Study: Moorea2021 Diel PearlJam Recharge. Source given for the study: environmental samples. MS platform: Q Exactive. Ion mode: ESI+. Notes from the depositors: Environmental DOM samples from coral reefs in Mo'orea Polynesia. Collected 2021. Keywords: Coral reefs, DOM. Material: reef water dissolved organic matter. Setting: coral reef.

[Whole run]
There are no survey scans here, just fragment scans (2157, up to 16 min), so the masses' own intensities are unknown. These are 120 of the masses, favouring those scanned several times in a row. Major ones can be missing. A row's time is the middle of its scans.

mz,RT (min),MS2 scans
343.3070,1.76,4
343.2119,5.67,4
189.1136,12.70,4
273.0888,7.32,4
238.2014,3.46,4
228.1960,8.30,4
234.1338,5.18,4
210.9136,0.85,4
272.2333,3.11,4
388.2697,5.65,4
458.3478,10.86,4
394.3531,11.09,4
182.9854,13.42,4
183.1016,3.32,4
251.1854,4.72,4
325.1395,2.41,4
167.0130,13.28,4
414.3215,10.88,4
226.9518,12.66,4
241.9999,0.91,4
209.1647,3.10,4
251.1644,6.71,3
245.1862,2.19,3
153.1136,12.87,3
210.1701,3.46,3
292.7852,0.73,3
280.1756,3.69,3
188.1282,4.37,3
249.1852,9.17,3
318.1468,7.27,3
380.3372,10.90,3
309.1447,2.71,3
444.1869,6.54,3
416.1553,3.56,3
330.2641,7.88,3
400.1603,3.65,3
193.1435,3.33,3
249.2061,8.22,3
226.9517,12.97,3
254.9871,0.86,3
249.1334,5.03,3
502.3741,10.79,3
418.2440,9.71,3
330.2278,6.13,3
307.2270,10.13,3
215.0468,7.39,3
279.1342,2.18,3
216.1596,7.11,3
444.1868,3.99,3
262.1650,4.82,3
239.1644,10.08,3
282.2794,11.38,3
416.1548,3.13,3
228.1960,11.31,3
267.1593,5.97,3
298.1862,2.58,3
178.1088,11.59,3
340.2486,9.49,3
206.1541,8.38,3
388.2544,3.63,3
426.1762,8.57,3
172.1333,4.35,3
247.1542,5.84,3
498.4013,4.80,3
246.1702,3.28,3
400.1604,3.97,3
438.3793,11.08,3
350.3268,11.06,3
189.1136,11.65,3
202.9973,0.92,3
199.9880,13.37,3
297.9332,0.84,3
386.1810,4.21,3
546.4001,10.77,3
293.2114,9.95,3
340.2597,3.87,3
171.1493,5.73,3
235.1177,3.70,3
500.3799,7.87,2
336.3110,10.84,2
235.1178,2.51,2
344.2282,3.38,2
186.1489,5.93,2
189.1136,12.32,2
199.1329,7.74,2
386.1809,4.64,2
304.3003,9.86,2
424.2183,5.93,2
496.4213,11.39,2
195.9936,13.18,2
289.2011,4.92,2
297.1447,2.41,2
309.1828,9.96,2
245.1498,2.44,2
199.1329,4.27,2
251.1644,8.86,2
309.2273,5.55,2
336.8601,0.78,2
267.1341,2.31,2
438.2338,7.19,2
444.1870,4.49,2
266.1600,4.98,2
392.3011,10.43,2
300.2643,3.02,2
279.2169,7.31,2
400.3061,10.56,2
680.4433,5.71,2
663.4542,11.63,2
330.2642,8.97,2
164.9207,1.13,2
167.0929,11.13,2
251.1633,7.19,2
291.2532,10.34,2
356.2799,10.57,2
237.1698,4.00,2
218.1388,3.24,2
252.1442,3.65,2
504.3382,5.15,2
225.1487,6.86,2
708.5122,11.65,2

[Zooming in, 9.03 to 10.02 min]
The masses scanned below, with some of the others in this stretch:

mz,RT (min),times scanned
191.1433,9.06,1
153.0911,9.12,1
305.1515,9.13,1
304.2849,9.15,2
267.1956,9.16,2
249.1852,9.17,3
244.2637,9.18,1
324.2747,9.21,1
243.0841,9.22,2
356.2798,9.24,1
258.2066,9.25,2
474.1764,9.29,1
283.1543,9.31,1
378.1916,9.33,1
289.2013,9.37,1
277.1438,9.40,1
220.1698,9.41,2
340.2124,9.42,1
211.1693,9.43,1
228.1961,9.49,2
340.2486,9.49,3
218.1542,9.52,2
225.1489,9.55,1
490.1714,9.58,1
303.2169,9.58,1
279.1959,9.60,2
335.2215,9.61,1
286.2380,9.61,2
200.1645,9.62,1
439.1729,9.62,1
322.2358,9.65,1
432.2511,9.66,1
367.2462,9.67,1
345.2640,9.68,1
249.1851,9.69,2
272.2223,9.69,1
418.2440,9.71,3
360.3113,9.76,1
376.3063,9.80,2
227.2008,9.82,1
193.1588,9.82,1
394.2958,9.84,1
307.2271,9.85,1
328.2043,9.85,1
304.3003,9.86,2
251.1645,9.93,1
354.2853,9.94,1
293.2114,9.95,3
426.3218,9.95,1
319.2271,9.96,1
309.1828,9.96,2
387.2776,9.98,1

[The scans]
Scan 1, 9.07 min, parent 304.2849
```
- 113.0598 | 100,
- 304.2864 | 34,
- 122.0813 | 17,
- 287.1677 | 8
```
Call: [M+H]+ of C17H37NO3; a weak lead is N,N-bis(2-hydroxyethyl)tridecan-1-amine oxide, CCCCCCCCCCCCC[N+]([O-])(CCO)CCO or something close to it.
Peak assignments:
- m/z 113.0598 C6H9O2+
- m/z 122.0813 C4H12NO3+
- m/z 304.2864 C17H38NO3+ precursor

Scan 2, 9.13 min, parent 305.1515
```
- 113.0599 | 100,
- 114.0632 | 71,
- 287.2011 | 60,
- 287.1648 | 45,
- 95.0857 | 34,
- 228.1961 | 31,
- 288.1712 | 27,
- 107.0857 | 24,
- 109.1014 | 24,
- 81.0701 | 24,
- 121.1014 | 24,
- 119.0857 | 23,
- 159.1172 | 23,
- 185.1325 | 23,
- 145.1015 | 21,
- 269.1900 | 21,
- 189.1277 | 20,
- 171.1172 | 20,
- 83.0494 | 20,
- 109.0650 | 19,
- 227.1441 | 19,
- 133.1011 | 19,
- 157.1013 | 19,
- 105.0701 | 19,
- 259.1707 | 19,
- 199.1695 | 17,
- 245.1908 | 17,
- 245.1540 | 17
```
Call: C16H26KO3+; most likely C16H26O3 as [M+K]+. No structure assigned. This ion alone may not settle the call.
Peak assignments:
- m/z 81.0701 C6H9+
- m/z 83.0494 C5H7O+
- m/z 95.0857 C7H11+
- m/z 105.0701 C8H9+
- m/z 107.0857 C8H11+
- m/z 109.0650 C7H9O+
- m/z 109.1014 C8H13+
- m/z 113.0599 C6H9O2+
- m/z 119.0857 C9H11+
- m/z 121.1014 C9H13+
- m/z 133.1011 C10H13+
- m/z 145.1015 C11H13+
- m/z 157.1013 C12H13+
- m/z 159.1172 C12H15+
- m/z 171.1172 C13H15+
- m/z 185.1325 C14H17+
- m/z 189.1277 C13H17O+
- m/z 199.1695 C12H23O2+

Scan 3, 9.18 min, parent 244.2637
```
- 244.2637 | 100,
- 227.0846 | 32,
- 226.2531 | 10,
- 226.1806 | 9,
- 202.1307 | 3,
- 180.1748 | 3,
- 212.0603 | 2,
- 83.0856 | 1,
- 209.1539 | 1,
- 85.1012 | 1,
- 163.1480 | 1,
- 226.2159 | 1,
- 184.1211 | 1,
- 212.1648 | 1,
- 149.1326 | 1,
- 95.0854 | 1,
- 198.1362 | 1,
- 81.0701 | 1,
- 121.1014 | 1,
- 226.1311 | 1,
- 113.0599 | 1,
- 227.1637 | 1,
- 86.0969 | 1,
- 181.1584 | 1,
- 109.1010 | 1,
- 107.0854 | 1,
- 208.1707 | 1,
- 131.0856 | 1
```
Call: Ion formula probably C15H34NO+. This spectrum alone may not be enough to confirm it.

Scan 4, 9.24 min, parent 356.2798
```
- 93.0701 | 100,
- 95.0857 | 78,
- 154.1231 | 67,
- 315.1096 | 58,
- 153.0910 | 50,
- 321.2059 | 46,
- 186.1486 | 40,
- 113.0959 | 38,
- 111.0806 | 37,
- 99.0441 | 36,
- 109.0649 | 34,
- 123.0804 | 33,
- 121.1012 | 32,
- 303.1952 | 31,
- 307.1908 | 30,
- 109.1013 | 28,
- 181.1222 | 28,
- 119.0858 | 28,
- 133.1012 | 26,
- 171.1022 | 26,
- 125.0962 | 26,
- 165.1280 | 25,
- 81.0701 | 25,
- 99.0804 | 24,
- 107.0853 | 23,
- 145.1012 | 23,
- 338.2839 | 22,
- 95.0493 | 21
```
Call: Ion formula probably C20H38NO4+.
Peak assignments:
- m/z 81.0701 C6H9+
- m/z 93.0701 C7H9+
- m/z 95.0493 C6H7O+
- m/z 95.0857 C7H11+
- m/z 99.0441 C5H7O2+
- m/z 99.0804 C6H11O+
- m/z 107.0853 C8H11+
- m/z 109.0649 C7H9O+
- m/z 109.1013 C8H13+
- m/z 111.0806 C7H11O+
- m/z 113.0959 C7H13O+
- m/z 119.0858 C9H11+
- m/z 121.1012 C9H13+
- m/z 123.0804 C8H11O+
- m/z 125.0962 C8H13O+
- m/z 133.1012 C10H13+
- m/z 145.1012 C11H13+
- m/z 153.0910 C9H13O2+
- m/z 154.1231 C9H16NO+
- m/z 165.1280 C11H17O+
- m/z 171.1022 C9H15O3+
- m/z 181.1222 C11H17O2+
- m/z 186.1486 C10H20NO2+

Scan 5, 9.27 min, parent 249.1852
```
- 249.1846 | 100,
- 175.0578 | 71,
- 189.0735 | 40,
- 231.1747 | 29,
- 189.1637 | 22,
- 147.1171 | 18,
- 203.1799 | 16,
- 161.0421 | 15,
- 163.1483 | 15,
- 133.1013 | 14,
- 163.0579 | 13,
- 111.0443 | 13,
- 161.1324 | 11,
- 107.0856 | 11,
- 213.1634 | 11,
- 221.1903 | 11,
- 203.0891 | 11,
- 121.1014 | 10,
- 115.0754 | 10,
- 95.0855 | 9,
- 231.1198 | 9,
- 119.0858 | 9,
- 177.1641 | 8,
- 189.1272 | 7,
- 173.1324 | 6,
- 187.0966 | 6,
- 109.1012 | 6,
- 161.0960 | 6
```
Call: Composition C16H25O2+; not identified further.
Peak assignments:
- m/z 95.0855 C7H11+
- m/z 107.0856 C8H11+
- m/z 109.1012 C8H13+
- m/z 111.0443 C6H7O2+
- m/z 115.0754 C6H11O2+
- m/z 119.0858 C9H11+
- m/z 121.1014 C9H13+
- m/z 133.1013 C10H13+
- m/z 147.1171 C11H15+
- m/z 161.0960 C11H13O+
- m/z 161.1324 C12H17+
- m/z 163.1483 C12H19+
- m/z 173.1324 C13H17+
- m/z 177.1641 C13H21+
- m/z 189.1272 C13H17O+
- m/z 189.1637 C14H21+
- m/z 203.1799 C15H23+
- m/z 213.1634 C16H21+
- m/z 221.1903 C15H25O+
- m/z 231.1747 C16H23O+
- m/z 249.1846 C16H25O2+ precursor

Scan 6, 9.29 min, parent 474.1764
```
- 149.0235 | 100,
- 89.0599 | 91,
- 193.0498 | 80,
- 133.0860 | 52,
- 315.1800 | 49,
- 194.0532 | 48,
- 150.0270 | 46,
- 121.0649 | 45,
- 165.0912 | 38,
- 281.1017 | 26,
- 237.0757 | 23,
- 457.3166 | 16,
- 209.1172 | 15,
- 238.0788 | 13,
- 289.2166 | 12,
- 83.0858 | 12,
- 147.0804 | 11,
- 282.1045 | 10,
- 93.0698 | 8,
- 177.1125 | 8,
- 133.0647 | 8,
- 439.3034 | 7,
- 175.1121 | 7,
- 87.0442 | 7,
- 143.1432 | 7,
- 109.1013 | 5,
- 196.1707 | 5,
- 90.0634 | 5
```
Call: Low-mass fragments fit 143.1432 C9H19O+, 133.0860 C6H13O3+, 121.0649 C8H9O+, 109.1013 C8H13+, 93.0698 C7H9+, 89.0599 C4H9O2+, 87.0442 C4H7O2+, 83.0858 C6H11+. No confident formula. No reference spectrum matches.

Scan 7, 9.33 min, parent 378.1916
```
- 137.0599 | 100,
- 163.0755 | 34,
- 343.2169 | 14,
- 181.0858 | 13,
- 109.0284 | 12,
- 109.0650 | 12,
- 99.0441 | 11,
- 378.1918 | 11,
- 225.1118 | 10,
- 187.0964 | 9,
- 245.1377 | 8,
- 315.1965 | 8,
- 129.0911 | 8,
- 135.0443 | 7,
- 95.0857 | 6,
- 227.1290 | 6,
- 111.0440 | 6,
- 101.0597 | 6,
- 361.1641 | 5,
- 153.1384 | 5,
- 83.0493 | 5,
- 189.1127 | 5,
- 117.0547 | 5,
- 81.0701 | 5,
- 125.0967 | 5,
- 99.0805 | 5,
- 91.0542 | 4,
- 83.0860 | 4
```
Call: Tentatively Dibenzo-18-crown-6, c1ccc2c(c1)OCCOCCOc1ccccc1OCCOCCO2 (C20H24O6, [M+NH4]+). Class: Organooxygen compounds.
Peak assignments:
- m/z 81.0701 C6H9+
- m/z 83.0493 C5H7O+
- m/z 91.0542 C7H7+
- m/z 95.0857 C7H11+
- m/z 99.0441 C5H7O2+
- m/z 99.0805 C6H11O+
- m/z 101.0597 C5H9O2+
- m/z 109.0284 C6H5O2+
- m/z 109.0650 C7H9O+
- m/z 111.0440 C6H7O2+
- m/z 117.0547 C5H9O3+
- m/z 125.0967 C8H13O+
- m/z 129.0911 C7H13O2+
- m/z 135.0443 C8H7O2+
- m/z 137.0599 C8H9O2+
- m/z 163.0755 C10H11O2+
- m/z 181.0858 C10H13O3+
- m/z 187.0964 C9H15O4+
- m/z 189.1127 C9H17O4+
- m/z 225.1118 C12H17O4+
- m/z 227.1290 C12H19O4+
- m/z 245.1377 C12H21O5+
- m/z 361.1641 C20H25O6+
- m/z 378.1918 C20H28NO6+ precursor
Chance of each structure for C20H24O6 [M+NH4]+:
- 63% Dibenzo-18-crown-6, c1ccc2c(c1)OCCOCCOc1ccccc1OCCOCCO2
- 7% c1ccc2c(c1)OCCOCCOCCOc1ccccc1OCCO2
- 30% something else

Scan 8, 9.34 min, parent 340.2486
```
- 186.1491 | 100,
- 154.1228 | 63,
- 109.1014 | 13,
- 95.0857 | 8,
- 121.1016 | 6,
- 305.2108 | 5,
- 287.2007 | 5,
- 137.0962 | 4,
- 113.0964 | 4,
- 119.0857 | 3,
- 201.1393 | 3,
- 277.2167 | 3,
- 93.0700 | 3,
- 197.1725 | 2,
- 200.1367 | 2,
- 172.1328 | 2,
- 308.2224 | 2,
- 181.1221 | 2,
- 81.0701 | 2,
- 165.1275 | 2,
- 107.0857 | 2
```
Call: Composition C19H34NO4+; not identified further. A better scan would help confirm this.
Peak assignments:
- m/z 95.0857 C7H11+
- m/z 109.1014 C8H13+
- m/z 121.1016 C9H13+
- m/z 154.1228 C9H16NO+
- m/z 186.1491 C10H20NO2+
- m/z 287.2007 C19H27O2+
- m/z 305.2108 C19H29O3+

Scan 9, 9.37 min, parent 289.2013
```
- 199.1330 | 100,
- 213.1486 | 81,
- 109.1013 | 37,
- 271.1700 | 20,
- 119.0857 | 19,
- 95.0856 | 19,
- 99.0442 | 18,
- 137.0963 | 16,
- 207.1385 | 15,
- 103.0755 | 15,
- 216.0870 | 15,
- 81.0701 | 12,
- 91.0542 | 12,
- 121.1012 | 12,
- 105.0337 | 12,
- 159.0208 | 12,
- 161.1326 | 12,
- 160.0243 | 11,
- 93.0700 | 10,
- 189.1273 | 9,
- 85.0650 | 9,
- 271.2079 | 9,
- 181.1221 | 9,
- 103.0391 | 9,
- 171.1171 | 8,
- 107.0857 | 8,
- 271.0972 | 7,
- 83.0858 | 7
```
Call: C15H29O5+; most likely C15H28O5 as [M+H]+. No structure assigned.
Peak assignments:
- m/z 81.0701 C6H9+
- m/z 83.0858 C6H11+
- m/z 85.0650 C5H9O+
- m/z 91.0542 C7H7+
- m/z 93.0700 C7H9+
- m/z 95.0856 C7H11+
- m/z 99.0442 C5H7O2+
- m/z 103.0391 C4H7O3+
- m/z 103.0755 C5H11O2+
- m/z 105.0337 C7H5O+
- m/z 107.0857 C8H11+
- m/z 109.1013 C8H13+
- m/z 119.0857 C9H11+
- m/z 121.1012 C9H13+
- m/z 137.0963 C9H13O+
- m/z 161.1326 C12H17+
- m/z 171.1171 C13H15+
- m/z 189.1273 C13H17O+
- m/z 199.1330 C11H19O3+
- m/z 207.1385 C13H19O2+
- m/z 213.1486 C12H21O3+

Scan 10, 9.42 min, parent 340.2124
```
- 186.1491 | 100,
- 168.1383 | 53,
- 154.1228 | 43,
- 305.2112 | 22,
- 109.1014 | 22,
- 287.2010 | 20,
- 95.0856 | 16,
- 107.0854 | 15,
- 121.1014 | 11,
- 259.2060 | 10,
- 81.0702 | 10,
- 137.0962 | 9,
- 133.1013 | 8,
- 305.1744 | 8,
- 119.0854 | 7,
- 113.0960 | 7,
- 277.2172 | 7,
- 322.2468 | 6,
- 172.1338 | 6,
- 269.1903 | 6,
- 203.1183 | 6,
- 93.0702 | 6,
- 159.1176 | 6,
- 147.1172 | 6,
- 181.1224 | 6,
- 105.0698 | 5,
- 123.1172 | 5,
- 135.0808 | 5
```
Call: Ion formula probably C18H30NO5+. A better scan would help confirm this.
Peak assignments:
- m/z 81.0702 C6H9+
- m/z 93.0702 C7H9+
- m/z 95.0856 C7H11+
- m/z 105.0698 C8H9+
- m/z 107.0854 C8H11+
- m/z 109.1014 C8H13+
- m/z 113.0960 C7H13O+
- m/z 119.0854 C9H11+
- m/z 121.1014 C9H13+
- m/z 123.1172 C9H15+
- m/z 133.1013 C10H13+
- m/z 135.0808 C9H11O+
- m/z 137.0962 C9H13O+
- m/z 147.1172 C11H15+
- m/z 154.1228 C9H16NO+
- m/z 159.1176 C12H15+
- m/z 168.1383 C10H18NO+
- m/z 172.1338 C9H18NO2+
- m/z 181.1224 C11H17O2+
- m/z 186.1491 C10H20NO2+
- m/z 305.1744 C18H25O4+

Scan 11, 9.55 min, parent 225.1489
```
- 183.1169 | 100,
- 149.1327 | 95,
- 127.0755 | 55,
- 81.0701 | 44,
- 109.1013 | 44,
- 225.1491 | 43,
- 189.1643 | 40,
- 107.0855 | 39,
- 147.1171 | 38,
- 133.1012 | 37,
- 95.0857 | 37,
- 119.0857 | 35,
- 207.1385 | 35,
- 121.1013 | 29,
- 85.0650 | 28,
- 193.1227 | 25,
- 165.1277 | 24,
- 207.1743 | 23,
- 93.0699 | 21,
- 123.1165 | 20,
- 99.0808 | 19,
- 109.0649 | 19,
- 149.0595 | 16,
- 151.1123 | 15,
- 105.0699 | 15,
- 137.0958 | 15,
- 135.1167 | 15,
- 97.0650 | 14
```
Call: Composition C13H21O3+; not identified further.
Peak assignments:
- m/z 81.0701 C6H9+
- m/z 85.0650 C5H9O+
- m/z 93.0699 C7H9+
- m/z 95.0857 C7H11+
- m/z 97.0650 C6H9O+
- m/z 99.0808 C6H11O+
- m/z 105.0699 C8H9+
- m/z 107.0855 C8H11+
- m/z 109.0649 C7H9O+
- m/z 109.1013 C8H13+
- m/z 119.0857 C9H11+
- m/z 121.1013 C9H13+
- m/z 123.1165 C9H15+
- m/z 127.0755 C7H11O2+
- m/z 133.1012 C10H13+
- m/z 135.1167 C10H15+
- m/z 137.0958 C9H13O+
- m/z 147.1171 C11H15+
- m/z 149.1327 C11H17+
- m/z 151.1123 C10H15O+
- m/z 165.1277 C11H17O+
- m/z 193.1227 C12H17O2+
- m/z 207.1385 C13H19O2+
- m/z 225.1491 C13H21O3+ precursor

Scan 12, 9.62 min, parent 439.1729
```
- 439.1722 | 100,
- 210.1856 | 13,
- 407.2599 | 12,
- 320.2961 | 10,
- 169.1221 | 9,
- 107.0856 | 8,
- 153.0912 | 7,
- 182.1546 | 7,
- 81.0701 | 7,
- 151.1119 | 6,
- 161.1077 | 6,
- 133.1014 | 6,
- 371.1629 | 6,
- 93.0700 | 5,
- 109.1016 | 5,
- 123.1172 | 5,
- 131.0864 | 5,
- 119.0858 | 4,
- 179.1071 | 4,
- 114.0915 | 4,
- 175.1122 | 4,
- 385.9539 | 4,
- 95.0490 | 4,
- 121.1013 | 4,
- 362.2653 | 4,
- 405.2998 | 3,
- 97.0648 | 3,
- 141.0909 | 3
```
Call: Ion formula probably C23H28NaO7+. A better scan would help confirm this.
Peak assignments:
- m/z 81.0701 C6H9+
- m/z 93.0700 C7H9+
- m/z 95.0490 C6H7O+
- m/z 97.0648 C6H9O+
- m/z 107.0856 C8H11+
- m/z 109.1016 C8H13+
- m/z 119.0858 C9H11+
- m/z 121.1013 C9H13+
- m/z 123.1172 C9H15+
- m/z 131.0864 C10H11+
- m/z 133.1014 C10H13+
- m/z 141.0909 C8H13O2+
- m/z 151.1119 C10H15O+
- m/z 153.0912 C9H13O2+
- m/z 169.1221 C10H17O2+
- m/z 175.1122 C12H15O+
- m/z 179.1071 C11H15O2+
- m/z 439.1722 C23H28NaO7+ precursor

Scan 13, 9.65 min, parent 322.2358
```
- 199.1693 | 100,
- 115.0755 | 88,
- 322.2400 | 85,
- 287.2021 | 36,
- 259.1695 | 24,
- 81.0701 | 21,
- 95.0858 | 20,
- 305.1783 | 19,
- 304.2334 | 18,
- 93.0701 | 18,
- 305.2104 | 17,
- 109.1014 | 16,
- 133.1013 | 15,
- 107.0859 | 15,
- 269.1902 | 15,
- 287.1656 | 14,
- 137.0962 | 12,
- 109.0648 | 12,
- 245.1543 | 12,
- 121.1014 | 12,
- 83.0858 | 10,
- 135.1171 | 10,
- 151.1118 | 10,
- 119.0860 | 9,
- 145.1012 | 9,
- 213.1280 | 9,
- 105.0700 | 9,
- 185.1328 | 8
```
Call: Neutral losses: NH3 to 305.2104. Low-mass fragments fit 151.1118 C10H15O+, 145.1012 C11H13+, 137.0962 C9H13O+, 133.1013 C10H13+, 121.1014 C9H13+, 119.0860 C9H11+, 115.0755 C6H11O2+, 109.1014 C8H13+, 109.0648 C7H9O+, 107.0859 C8H11+, 105.0700 C8H9+, 95.0858 C7H11+, 93.0701 C7H9+, 83.0858 C6H11+, 81.0701 C6H9+. No confident formula. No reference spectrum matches.

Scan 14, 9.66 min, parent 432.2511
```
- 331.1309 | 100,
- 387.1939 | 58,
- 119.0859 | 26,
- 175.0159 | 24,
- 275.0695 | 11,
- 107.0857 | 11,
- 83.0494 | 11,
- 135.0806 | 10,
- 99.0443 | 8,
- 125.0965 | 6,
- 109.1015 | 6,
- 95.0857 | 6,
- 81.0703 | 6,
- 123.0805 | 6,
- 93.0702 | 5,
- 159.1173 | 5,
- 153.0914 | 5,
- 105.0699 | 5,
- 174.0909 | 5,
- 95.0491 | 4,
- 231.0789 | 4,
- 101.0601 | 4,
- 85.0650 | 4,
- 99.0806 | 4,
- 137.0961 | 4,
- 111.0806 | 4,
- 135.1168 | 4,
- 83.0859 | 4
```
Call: Neutral losses: C2H7N to 387.1939. Tentative formulas, best first: C21H39NO6P+ 0.54. If C21H39NO6P+: peaks explained: 387.1939 C19H32O6P+, 331.1309 C15H24O6P+, 231.0789 C10H16O4P+, 175.0159 C6H8O4P+, 174.0909 C11H12NO+, 159.1173 C12H15+, 153.0914 C9H13O2+, 135.0806 C9H11O+, 125.0965 C8H13O+, 123.0805 C8H11O+, 119.0859 C9H11+, 109.1015 C8H13+, 107.0857 C8H11+, 105.0699 C8H9+, 101.0601 C5H9O2+, 99.0806 C6H11O+, 99.0443 C5H7O2+, 95.0857 C7H11+, 95.0491 C6H7O+, 93.0702 C7H9+, 85.0650 C5H9O+, 83.0494 C5H7O+, 81.0703 C6H9+. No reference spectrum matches.

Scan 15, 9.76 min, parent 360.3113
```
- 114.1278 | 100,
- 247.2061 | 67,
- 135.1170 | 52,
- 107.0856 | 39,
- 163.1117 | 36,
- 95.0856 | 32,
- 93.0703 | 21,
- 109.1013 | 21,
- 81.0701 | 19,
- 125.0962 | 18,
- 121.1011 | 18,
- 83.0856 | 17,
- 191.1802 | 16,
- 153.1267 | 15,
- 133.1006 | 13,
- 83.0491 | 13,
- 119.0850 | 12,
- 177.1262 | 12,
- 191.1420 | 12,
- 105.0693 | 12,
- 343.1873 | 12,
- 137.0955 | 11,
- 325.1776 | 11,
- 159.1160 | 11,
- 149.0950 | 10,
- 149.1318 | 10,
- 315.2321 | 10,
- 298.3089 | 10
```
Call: Ion formula probably C20H42NO4+. A better scan would help confirm this.
Peak assignments:
- m/z 81.0701 C6H9+
- m/z 83.0491 C5H7O+
- m/z 83.0856 C6H11+
- m/z 93.0703 C7H9+
- m/z 95.0856 C7H11+
- m/z 105.0693 C8H9+
- m/z 107.0856 C8H11+
- m/z 109.1013 C8H13+
- m/z 119.0850 C9H11+
- m/z 121.1011 C9H13+
- m/z 125.0962 C8H13O+
- m/z 133.1006 C10H13+
- m/z 135.1170 C10H15+
- m/z 137.0955 C9H13O+
- m/z 149.1318 C11H17+
- m/z 153.1267 C10H17O+
- m/z 163.1117 C11H15O+
- m/z 191.1802 C14H23+
- m/z 247.2061 C17H27O+

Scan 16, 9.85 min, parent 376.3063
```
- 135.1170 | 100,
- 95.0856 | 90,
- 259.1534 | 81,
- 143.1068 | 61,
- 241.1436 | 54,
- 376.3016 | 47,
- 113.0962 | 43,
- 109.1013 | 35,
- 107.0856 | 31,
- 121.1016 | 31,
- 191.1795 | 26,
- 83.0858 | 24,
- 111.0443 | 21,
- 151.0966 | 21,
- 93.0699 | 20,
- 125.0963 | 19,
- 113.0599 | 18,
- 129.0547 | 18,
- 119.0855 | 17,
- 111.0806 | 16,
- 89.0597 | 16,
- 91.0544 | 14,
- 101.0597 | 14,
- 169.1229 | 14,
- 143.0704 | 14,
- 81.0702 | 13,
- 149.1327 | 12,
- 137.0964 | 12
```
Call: C20H42NO5+; most likely C20H38O5 as [M+NH4]+. No structure assigned. A better scan would help confirm this.
Peak assignments:
- m/z 81.0702 C6H9+
- m/z 83.0858 C6H11+
- m/z 91.0544 C7H7+
- m/z 93.0699 C7H9+
- m/z 95.0856 C7H11+
- m/z 101.0597 C5H9O2+
- m/z 107.0856 C8H11+
- m/z 109.1013 C8H13+
- m/z 111.0443 C6H7O2+
- m/z 111.0806 C7H11O+
- m/z 113.0599 C6H9O2+
- m/z 113.0962 C7H13O+
- m/z 119.0855 C9H11+
- m/z 121.1016 C9H13+
- m/z 125.0963 C8H13O+
- m/z 129.0547 C6H9O3+
- m/z 135.1170 C10H15+
- m/z 137.0964 C9H13O+
- m/z 143.0704 C7H11O3+
- m/z 143.1068 C8H15O2+
- m/z 149.1327 C11H17+
- m/z 151.0966 C6H15O4+
- m/z 169.1229 C10H17O2+
- m/z 191.1795 C14H23+

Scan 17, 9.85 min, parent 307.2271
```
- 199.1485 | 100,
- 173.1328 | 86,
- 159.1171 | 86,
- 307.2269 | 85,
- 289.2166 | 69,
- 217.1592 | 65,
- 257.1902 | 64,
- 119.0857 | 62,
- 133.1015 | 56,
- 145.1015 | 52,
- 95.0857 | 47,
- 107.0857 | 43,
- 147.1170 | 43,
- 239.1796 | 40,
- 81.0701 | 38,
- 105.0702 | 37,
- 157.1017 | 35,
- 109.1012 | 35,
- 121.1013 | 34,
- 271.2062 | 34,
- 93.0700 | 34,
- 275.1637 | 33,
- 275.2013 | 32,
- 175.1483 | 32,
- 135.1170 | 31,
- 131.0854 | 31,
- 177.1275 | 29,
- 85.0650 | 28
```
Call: Composition C19H31O3+; not identified further.
Peak assignments:
- m/z 81.0701 C6H9+
- m/z 85.0650 C5H9O+
- m/z 93.0700 C7H9+
- m/z 95.0857 C7H11+
- m/z 105.0702 C8H9+
- m/z 107.0857 C8H11+
- m/z 109.1012 C8H13+
- m/z 119.0857 C9H11+
- m/z 121.1013 C9H13+
- m/z 131.0854 C10H11+
- m/z 133.1015 C10H13+
- m/z 135.1170 C10H15+
- m/z 145.1015 C11H13+
- m/z 147.1170 C11H15+
- m/z 157.1017 C12H13+
- m/z 159.1171 C12H15+
- m/z 173.1328 C13H17+
- m/z 175.1483 C13H19+
- m/z 177.1275 C12H17O+
- m/z 217.1592 C15H21O+
- m/z 239.1796 C18H23+
- m/z 257.1902 C18H25O+
- m/z 271.2062 C19H27O+
- m/z 275.2013 C18H27O2+
- m/z 289.2166 C19H29O2+
- m/z 307.2269 C19H31O3+ precursor

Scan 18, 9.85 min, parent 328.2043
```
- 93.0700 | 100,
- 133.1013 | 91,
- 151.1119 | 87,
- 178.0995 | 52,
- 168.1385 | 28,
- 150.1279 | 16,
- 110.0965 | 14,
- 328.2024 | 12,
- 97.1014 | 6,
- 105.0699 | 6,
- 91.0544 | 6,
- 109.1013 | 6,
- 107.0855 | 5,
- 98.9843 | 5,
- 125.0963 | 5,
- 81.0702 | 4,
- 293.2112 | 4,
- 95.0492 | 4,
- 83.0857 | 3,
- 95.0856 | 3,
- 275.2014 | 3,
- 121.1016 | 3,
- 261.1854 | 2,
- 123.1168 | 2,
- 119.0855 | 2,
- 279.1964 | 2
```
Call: Low-mass fragments fit 168.1385 C10H18NO+, 151.1119 C10H15O+, 150.1279 C10H16N+, 133.1013 C10H13+, 110.0965 C7H12N+, 109.1013 C8H13+, 107.0855 C8H11+, 105.0699 C8H9+, 97.1014 C7H13+, 93.0700 C7H9+, 91.0544 C7H7+. No confident formula. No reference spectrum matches.

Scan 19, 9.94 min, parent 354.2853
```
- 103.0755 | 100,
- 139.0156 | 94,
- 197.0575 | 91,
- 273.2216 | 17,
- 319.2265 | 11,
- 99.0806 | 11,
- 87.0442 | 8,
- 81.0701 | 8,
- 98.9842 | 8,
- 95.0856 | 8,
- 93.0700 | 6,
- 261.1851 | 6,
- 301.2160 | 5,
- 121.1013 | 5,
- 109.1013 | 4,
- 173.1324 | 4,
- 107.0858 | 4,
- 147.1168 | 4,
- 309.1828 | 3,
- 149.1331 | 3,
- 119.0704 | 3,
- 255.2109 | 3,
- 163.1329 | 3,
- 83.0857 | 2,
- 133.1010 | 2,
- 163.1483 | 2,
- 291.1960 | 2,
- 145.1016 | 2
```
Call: Ion formula probably C17H40NO6+. A better scan would help confirm this.

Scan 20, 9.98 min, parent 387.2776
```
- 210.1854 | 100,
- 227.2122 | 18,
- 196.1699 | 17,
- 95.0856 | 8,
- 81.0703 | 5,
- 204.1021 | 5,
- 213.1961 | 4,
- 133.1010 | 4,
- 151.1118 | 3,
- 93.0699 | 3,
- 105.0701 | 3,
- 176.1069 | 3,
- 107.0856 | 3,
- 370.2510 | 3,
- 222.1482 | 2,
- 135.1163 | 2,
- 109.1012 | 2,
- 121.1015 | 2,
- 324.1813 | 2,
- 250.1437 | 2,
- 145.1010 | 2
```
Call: Low-mass fragments fit 95.0856 C7H11+, 81.0703 C6H9+. Tentative formulas, best first: C20H40N2O3P+ 0.09. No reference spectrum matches.

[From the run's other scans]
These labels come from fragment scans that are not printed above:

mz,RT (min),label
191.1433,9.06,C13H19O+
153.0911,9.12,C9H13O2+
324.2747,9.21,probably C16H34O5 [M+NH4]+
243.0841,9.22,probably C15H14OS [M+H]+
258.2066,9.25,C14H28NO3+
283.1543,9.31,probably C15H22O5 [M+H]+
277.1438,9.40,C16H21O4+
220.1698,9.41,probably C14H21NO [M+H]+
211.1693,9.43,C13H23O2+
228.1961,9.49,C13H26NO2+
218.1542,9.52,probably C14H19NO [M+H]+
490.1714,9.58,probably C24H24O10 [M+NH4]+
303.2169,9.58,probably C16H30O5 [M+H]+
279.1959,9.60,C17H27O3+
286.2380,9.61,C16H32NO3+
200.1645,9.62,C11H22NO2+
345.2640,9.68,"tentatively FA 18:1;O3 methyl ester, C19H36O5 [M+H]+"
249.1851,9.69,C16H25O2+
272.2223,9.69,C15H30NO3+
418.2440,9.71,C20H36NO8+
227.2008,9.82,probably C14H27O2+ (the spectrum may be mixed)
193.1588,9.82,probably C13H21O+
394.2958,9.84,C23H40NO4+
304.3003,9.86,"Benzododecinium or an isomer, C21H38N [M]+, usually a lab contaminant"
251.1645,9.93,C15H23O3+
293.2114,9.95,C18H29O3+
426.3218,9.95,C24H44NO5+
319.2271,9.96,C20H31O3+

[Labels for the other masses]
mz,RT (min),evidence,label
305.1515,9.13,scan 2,probably C16H26O3 [M+K]+
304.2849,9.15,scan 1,"tentatively N,N-bis(2-hydroxyethyl)tridecan-1-amine oxide or an isomer, C17H37NO3 [M+H]+, usually a lab contaminant"
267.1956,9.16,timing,probably [M+H]+ of the molecule that gives 305.1515 (C16H26O3)
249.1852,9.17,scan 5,C16H25O2+
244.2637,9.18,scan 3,tentatively C15H34NO+
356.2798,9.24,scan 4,tentatively C20H38NO4+
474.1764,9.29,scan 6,unknown
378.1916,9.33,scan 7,"tentatively Dibenzo-18-crown-6, C20H24O6 [M+NH4]+, usually a lab contaminant"
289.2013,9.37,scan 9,probably C15H28O5 [M+H]+
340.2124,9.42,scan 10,tentatively C18H30NO5+
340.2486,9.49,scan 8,probably C19H34NO4+
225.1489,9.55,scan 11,C13H21O3+
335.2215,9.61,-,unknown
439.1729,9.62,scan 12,tentatively C23H28NaO7+
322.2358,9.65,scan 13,unknown
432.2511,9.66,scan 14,unknown
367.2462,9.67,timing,probably [M+Na]+ of the molecule that gives 345.2640 (tentatively FA 18:1;O3 methyl ester)
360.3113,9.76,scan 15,tentatively C20H42NO4+
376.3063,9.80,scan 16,probably C20H38O5 [M+NH4]+
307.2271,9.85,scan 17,C19H31O3+
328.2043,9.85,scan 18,unknown
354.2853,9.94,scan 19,tentatively C17H40NO6+
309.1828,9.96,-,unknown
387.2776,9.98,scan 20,unknown

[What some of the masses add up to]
- At 9.13 min, 2 masses probably come from one molecule, C16H26O3: 305.1515 [M+K]+ and 267.1956 [M+H]+.
- At 9.68 min, 2 masses probably come from one molecule, tentatively FA 18:1;O3 methyl ester (C19H36O5): 345.2640 [M+H]+ and 367.2462 [M+Na]+.